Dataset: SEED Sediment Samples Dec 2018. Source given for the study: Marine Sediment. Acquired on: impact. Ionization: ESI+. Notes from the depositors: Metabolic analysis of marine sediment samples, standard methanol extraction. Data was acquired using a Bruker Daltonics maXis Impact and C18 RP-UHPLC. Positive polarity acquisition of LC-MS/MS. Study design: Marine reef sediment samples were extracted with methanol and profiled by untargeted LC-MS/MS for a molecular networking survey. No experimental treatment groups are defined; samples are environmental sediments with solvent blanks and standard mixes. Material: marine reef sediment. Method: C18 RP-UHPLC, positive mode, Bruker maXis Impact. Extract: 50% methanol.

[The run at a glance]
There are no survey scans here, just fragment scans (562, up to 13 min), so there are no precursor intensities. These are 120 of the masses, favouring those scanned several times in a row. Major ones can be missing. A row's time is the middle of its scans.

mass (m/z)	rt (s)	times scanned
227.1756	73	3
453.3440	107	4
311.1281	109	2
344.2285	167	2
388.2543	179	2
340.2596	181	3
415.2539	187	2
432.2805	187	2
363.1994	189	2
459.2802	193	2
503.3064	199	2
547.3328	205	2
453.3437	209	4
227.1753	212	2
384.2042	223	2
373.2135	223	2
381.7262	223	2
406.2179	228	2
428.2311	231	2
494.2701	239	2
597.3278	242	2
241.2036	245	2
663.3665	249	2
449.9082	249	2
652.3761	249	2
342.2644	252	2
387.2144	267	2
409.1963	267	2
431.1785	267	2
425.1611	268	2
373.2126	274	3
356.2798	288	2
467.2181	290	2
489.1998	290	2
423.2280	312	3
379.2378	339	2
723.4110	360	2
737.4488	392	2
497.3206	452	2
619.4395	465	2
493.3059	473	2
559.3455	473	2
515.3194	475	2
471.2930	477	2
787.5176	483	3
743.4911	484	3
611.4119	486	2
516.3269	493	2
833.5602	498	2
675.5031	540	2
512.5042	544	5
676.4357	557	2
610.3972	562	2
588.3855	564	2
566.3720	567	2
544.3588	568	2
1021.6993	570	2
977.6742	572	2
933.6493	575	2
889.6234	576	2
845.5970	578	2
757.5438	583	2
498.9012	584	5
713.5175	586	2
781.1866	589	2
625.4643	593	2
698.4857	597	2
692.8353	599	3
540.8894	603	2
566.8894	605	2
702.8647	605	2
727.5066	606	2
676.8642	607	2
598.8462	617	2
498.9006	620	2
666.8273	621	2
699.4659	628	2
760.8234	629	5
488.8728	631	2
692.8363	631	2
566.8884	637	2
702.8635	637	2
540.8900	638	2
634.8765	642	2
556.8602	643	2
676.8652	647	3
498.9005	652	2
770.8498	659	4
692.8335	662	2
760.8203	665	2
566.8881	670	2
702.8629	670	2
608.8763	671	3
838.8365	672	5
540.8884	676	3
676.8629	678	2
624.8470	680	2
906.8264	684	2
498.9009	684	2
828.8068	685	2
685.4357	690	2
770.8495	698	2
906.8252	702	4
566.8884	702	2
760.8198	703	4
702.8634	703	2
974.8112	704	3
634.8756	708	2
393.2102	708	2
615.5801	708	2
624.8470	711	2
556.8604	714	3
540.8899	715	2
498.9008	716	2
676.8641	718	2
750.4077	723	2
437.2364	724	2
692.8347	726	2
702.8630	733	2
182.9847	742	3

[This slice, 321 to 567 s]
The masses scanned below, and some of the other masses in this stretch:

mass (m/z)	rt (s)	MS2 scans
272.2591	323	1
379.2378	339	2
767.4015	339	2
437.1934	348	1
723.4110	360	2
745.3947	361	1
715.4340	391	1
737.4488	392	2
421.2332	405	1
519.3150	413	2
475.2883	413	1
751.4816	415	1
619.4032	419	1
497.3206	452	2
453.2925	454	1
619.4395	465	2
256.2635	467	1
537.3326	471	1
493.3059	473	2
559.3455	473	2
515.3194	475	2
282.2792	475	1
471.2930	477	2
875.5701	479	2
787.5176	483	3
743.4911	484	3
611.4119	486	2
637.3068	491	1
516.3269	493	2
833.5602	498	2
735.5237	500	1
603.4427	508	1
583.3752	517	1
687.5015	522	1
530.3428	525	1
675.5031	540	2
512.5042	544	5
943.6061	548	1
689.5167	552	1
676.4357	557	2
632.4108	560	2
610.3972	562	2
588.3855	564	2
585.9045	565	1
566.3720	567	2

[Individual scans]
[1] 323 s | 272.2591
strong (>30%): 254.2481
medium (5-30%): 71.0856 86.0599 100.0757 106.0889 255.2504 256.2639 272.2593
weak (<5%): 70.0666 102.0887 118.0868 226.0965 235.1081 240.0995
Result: C16H34NO2+; most likely C16H33NO2 as [M+H]+. No structure assigned. Confidence 0.79.
Peak assignments:
71.0856 C5H11+
86.0599 C4H8NO+
100.0757 C5H10NO+
254.2481 C16H32NO+ (H2O lost)
272.2593 C16H34NO2+ (precursor)
Structure candidates for C16H33NO2 [M+H]+, most likely first:
CCCCCCCCCCCCN1CCOC(O)C1 (in silico) (11%)
none of these (89%)

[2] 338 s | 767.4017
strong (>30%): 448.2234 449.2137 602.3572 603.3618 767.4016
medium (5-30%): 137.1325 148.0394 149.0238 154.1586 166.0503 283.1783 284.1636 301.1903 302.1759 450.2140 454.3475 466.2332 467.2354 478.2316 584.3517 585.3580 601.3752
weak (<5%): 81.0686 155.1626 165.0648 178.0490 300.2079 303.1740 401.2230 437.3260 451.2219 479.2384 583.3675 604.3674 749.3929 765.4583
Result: C44H55N4O8+; most likely C44H54N4O8 as [M+H]+. No structure assigned. Confidence 0.81.
Peak assignments:
137.1325 C10H17+
148.0394 C8H6NO2+
149.0238 C8H5O3+
154.1586 C10H20N+
165.0648 C8H9N2O2+
166.0503 C8H8NO3+
178.0490 C9H8NO3+
284.1636 C18H22NO2+
301.1903 C18H25N2O2+
303.1740 C22H23O+
401.2230 C26H29N2O2+
448.2234 C26H30N3O4+
449.2137 C22H31N3O7+•
451.2219 C26H31N2O5+
466.2332 C26H32N3O5+
467.2354 C35H31O+
478.2316 C27H32N3O5+
584.3517 C41H46NO2+
601.3752 C36H49N4O4+
602.3572 C36H48N3O5+
767.4016 C44H55N4O8+ (precursor)

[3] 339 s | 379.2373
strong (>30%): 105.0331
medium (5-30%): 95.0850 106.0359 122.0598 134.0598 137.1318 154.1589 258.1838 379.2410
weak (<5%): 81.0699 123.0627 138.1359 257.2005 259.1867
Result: [M+H]+ of C24H30N2O2; best candidate, uncertain: N-[(5-benzamido-1,3,3-trimethylcyclohexyl)methyl]benzamide, CC1(C)CC(NC(=O)c2ccccc2)CC(C)(CNC(=O)c2ccccc2)C1. Confidence 0.65.
Peak assignments:
95.0850 C7H11+
105.0331 C7H5O+
122.0598 C7H8NO+
134.0598 C8H8NO+
137.1318 C10H17+
154.1589 C10H20N+
379.2410 C24H31N2O2+ (precursor)
Structure candidates for C24H30N2O2 [M+H]+, most likely first:
N-[(5-benzamido-1,3,3-trimethylcyclohexyl)methyl]benzamide, CC1(C)CC(NC(=O)c2ccccc2)CC(C)(CNC(=O)c2ccccc2)C1 (65%)
N-[4-(2-benzamidopropan-2-yl)-1-methylcyclohexyl]benzamide, CC1(NC(=O)c2ccccc2)CCC(C(C)(C)NC(=O)c2ccccc2)CC1 (4%)
none of these (31%)

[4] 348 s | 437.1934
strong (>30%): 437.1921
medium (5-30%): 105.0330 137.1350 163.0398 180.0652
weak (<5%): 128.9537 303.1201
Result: Tentative composition C24H30NaO6+.

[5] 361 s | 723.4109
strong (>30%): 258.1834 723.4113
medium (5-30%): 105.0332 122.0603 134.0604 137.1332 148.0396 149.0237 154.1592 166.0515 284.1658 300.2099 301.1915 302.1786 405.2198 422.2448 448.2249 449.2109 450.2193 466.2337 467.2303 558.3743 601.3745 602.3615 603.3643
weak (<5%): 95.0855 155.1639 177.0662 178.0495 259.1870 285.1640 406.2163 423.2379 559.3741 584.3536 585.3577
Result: C43H55N4O6+; most likely C43H54N4O6 as [M+H]+. No structure assigned. Confidence 0.80.
Peak assignments:
95.0855 C7H11+
105.0332 C7H5O+
122.0603 C7H8NO+
134.0604 C8H8NO+
137.1332 C10H17+
148.0396 C8H6NO2+
149.0237 C8H5O3+
154.1592 C10H20N+
166.0515 C11H6N2+•
177.0662 C9H9N2O2+
178.0495 C9H8NO3+
258.1834 C15H22N4+•
285.1640 C22H21+
301.1915 C18H25N2O2+
405.2198 C30H29O+
406.2163 C29H28NO+
423.2379 C24H31N4O3+
449.2109 C31H29O3+
450.2193 C31H30O3+•
466.2337 C26H32N3O5+
467.2303 C27H33NO6+•
558.3743 C40H48NO+
584.3536 C41H46NO2+
601.3745 C36H49N4O4+
602.3615 C41H48NO3+
723.4113 C43H55N4O6+ (precursor)

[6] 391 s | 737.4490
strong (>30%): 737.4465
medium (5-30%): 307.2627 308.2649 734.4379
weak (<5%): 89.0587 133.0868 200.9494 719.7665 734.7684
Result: Tentative composition C40H65O12+. A better scan would help confirm this.

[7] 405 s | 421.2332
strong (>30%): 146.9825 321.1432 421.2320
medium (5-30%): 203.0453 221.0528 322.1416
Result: Tentative composition C18H39NaO7P+. The call may need more than this one scan. Confidence 0.58.
Peak assignments:
146.9825 C2H5NaO4P+
321.1432 C12H27NaO6P+
421.2320 C18H39NaO7P+ (precursor)
Structure candidates for C18H39O7P [M+Na]+, most likely first:
Tri(butoxyethyl)phosphate, CCCCOCCOP(=O)(OCCOCCCC)OCCOCCCC (36%)
tris[2-(2-methylpropoxy)ethyl] phosphate, CC(C)COCCOP(=O)(OCCOCC(C)C)OCCOCC(C)C (9%)
none of these (55%)

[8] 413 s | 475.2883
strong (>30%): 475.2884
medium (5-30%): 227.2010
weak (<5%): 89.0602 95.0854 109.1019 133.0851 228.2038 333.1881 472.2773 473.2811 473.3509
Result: Fragments with one fitting formula: 95.0854 C7H11+. Candidate ion formulas, none certain: C28H43O4S+, score 0.38.

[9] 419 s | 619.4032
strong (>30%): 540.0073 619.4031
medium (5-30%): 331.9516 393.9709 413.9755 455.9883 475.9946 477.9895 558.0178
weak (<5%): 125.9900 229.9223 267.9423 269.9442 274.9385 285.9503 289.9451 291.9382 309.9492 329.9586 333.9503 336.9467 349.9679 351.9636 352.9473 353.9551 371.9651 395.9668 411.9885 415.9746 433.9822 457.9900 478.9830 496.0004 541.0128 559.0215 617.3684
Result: Tentative composition C30H60NaO11+. Much of the strong signal is not assigned to this ion.

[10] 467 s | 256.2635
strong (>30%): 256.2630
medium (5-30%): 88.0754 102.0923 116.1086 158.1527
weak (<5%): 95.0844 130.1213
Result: Ion formula C16H34NO+; adduct and structure open. A better scan would help confirm this.

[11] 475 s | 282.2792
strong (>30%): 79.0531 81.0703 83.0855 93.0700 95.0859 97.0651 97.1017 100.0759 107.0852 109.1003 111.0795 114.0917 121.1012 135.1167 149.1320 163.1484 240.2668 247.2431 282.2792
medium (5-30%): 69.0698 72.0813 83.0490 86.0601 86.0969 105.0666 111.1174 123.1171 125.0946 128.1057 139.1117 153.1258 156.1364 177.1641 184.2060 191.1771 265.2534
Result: Tentatively the lipid FA 18:1 amide (C18H35NO, [M+H]+). Confidence 0.51.
Peak assignments:
69.0698 C5H9+
72.0813 C4H10N+
81.0703 C6H9+
83.0490 C5H7O+
83.0855 C6H11+
86.0601 C4H8NO+
86.0969 C5H12N+
93.0700 C7H9+
95.0859 C7H11+
97.0651 C6H9O+
97.1017 C7H13+
100.0759 C5H10NO+
107.0852 C8H11+
109.1003 C8H13+
111.0795 C7H11O+
111.1174 C8H15+
114.0917 C6H12NO+
121.1012 C9H13+
123.1171 C9H15+
135.1167 C10H15+
139.1117 C9H15O+
149.1320 C11H17+
184.2060 C12H26N+ (C6H10O lost)
282.2792 C18H36NO+ (precursor)

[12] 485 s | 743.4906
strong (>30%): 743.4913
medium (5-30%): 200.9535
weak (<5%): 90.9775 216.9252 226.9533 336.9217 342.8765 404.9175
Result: Tentative composition C38H72NaO12+. This ion alone may not settle the call.

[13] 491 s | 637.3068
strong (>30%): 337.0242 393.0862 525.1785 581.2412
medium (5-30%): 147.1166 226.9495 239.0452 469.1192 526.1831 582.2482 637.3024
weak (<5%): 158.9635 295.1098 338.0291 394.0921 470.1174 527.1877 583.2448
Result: Tentative composition C33H51O8P2+. Confidence 0.58.
Peak assignments:
147.1166 C11H15+
337.0242 C11H15O8P2+
393.0862 C15H23O8P2+
525.1785 C25H35O8P2+
581.2412 C29H43O8P2+ (C4H8 lost)
582.2482 C29H44O8P2+•
637.3024 C33H51O8P2+ (precursor)
Structure candidates for C33H50O8P2 [M+H]+, most likely first:
CC(C)(C)c1ccc(OP2(=O)OCC3(CO2)COP(=O)(Oc2ccc(C(C)(C)C)cc2C(C)(C)C)OC3)c(C(C)(C)C)c1 (47%)
none of these (53%)

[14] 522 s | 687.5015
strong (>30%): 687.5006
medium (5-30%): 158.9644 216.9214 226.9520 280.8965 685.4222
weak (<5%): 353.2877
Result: Likely inorganic or metal-containing ion. Confidence 0.80.

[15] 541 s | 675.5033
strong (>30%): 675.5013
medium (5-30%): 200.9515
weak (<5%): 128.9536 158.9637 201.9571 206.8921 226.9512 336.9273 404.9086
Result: Likely inorganic or metal-containing ion. Confidence 0.80.

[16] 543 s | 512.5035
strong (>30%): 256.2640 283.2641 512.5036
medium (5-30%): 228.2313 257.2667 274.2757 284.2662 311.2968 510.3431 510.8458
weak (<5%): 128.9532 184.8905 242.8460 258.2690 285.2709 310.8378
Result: Ion formula C32H66NO3+; adduct and structure open. A better scan would help confirm this.

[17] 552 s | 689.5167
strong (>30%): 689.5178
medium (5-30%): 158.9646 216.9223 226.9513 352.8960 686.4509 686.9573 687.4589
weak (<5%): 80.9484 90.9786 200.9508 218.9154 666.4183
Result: Likely inorganic or metal-containing ion. Confidence 0.80.

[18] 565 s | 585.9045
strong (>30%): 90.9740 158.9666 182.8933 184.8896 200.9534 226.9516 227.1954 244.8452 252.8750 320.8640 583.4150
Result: Likely inorganic or metal-containing ion. Confidence 0.65.

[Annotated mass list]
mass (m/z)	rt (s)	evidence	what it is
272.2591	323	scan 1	probably C16H33NO2 [M+H]+
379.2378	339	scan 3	tentatively N-[(5-benzamido-1,3,3-trimethylcyclohexyl)methyl]benzamide, C24H30N2O2 [M+H]+, usually a lab contaminant
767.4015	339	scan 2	probably C44H54N4O8 [M+H]+
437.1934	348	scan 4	tentatively C24H30NaO6+
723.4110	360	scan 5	probably C43H54N4O6 [M+H]+
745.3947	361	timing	probably [M+Na]+ of the molecule that gives 723.4110 (C43H54N4O6)
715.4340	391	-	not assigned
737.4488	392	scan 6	tentatively C40H65O12+
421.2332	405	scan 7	tentatively C18H39NaO7P+
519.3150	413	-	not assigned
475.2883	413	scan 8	not assigned
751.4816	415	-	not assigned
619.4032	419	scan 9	tentatively C30H60NaO11+ (the spectrum may be mixed)
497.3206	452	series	probably an ethoxylated polymer, one of a series with steps of C2H4O
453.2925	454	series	probably an ethoxylated polymer, one of a series with steps of C2H4O
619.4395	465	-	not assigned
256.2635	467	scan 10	probably C16H34NO+
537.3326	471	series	probably an ethoxylated polymer, one of a series with steps of C2H4O
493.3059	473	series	probably an ethoxylated polymer, one of a series with steps of C2H4O
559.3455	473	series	probably an ethoxylated polymer, one of a series with steps of C2H4O
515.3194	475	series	probably an ethoxylated polymer, one of a series with steps of C2H4O
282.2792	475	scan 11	tentatively FA 18:1 amide, C18H35NO [M+H]+, usually a lab contaminant
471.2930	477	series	probably an ethoxylated polymer, one of a series with steps of C2H4O
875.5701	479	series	probably an ethoxylated polymer, one of a series with steps of C2H4O
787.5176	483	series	probably an ethoxylated polymer, one of a series with steps of C2H4O
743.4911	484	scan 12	tentatively C38H72NaO12+, in a PEG-type series, so probably a contaminant
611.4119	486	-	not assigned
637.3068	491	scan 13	tentatively C33H51O8P2+
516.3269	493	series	probably an ethoxylated polymer, one of a series with steps of C2H4O
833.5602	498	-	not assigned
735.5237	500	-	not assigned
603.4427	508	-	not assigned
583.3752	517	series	probably an ethoxylated polymer, one of a series with steps of C2H4O
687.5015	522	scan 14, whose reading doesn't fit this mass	not assigned
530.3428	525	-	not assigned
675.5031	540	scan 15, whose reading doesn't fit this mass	not assigned
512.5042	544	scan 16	probably C32H66NO3+
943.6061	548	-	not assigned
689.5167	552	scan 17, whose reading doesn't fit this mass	not assigned
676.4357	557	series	probably an ethoxylated polymer, one of a series with steps of C2H4O
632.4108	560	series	probably an ethoxylated polymer, one of a series with steps of C2H4O
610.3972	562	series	probably an ethoxylated polymer, one of a series with steps of C2H4O
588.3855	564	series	probably an ethoxylated polymer, one of a series with steps of C2H4O
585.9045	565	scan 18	probably an inorganic or metal-containing ion
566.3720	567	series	probably an ethoxylated polymer, one of a series with steps of C2H4O

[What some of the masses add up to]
- At 360 s, 2 masses probably come from one molecule, C43H54N4O6: 723.4110 [M+H]+ and 745.3947 [M+Na]+.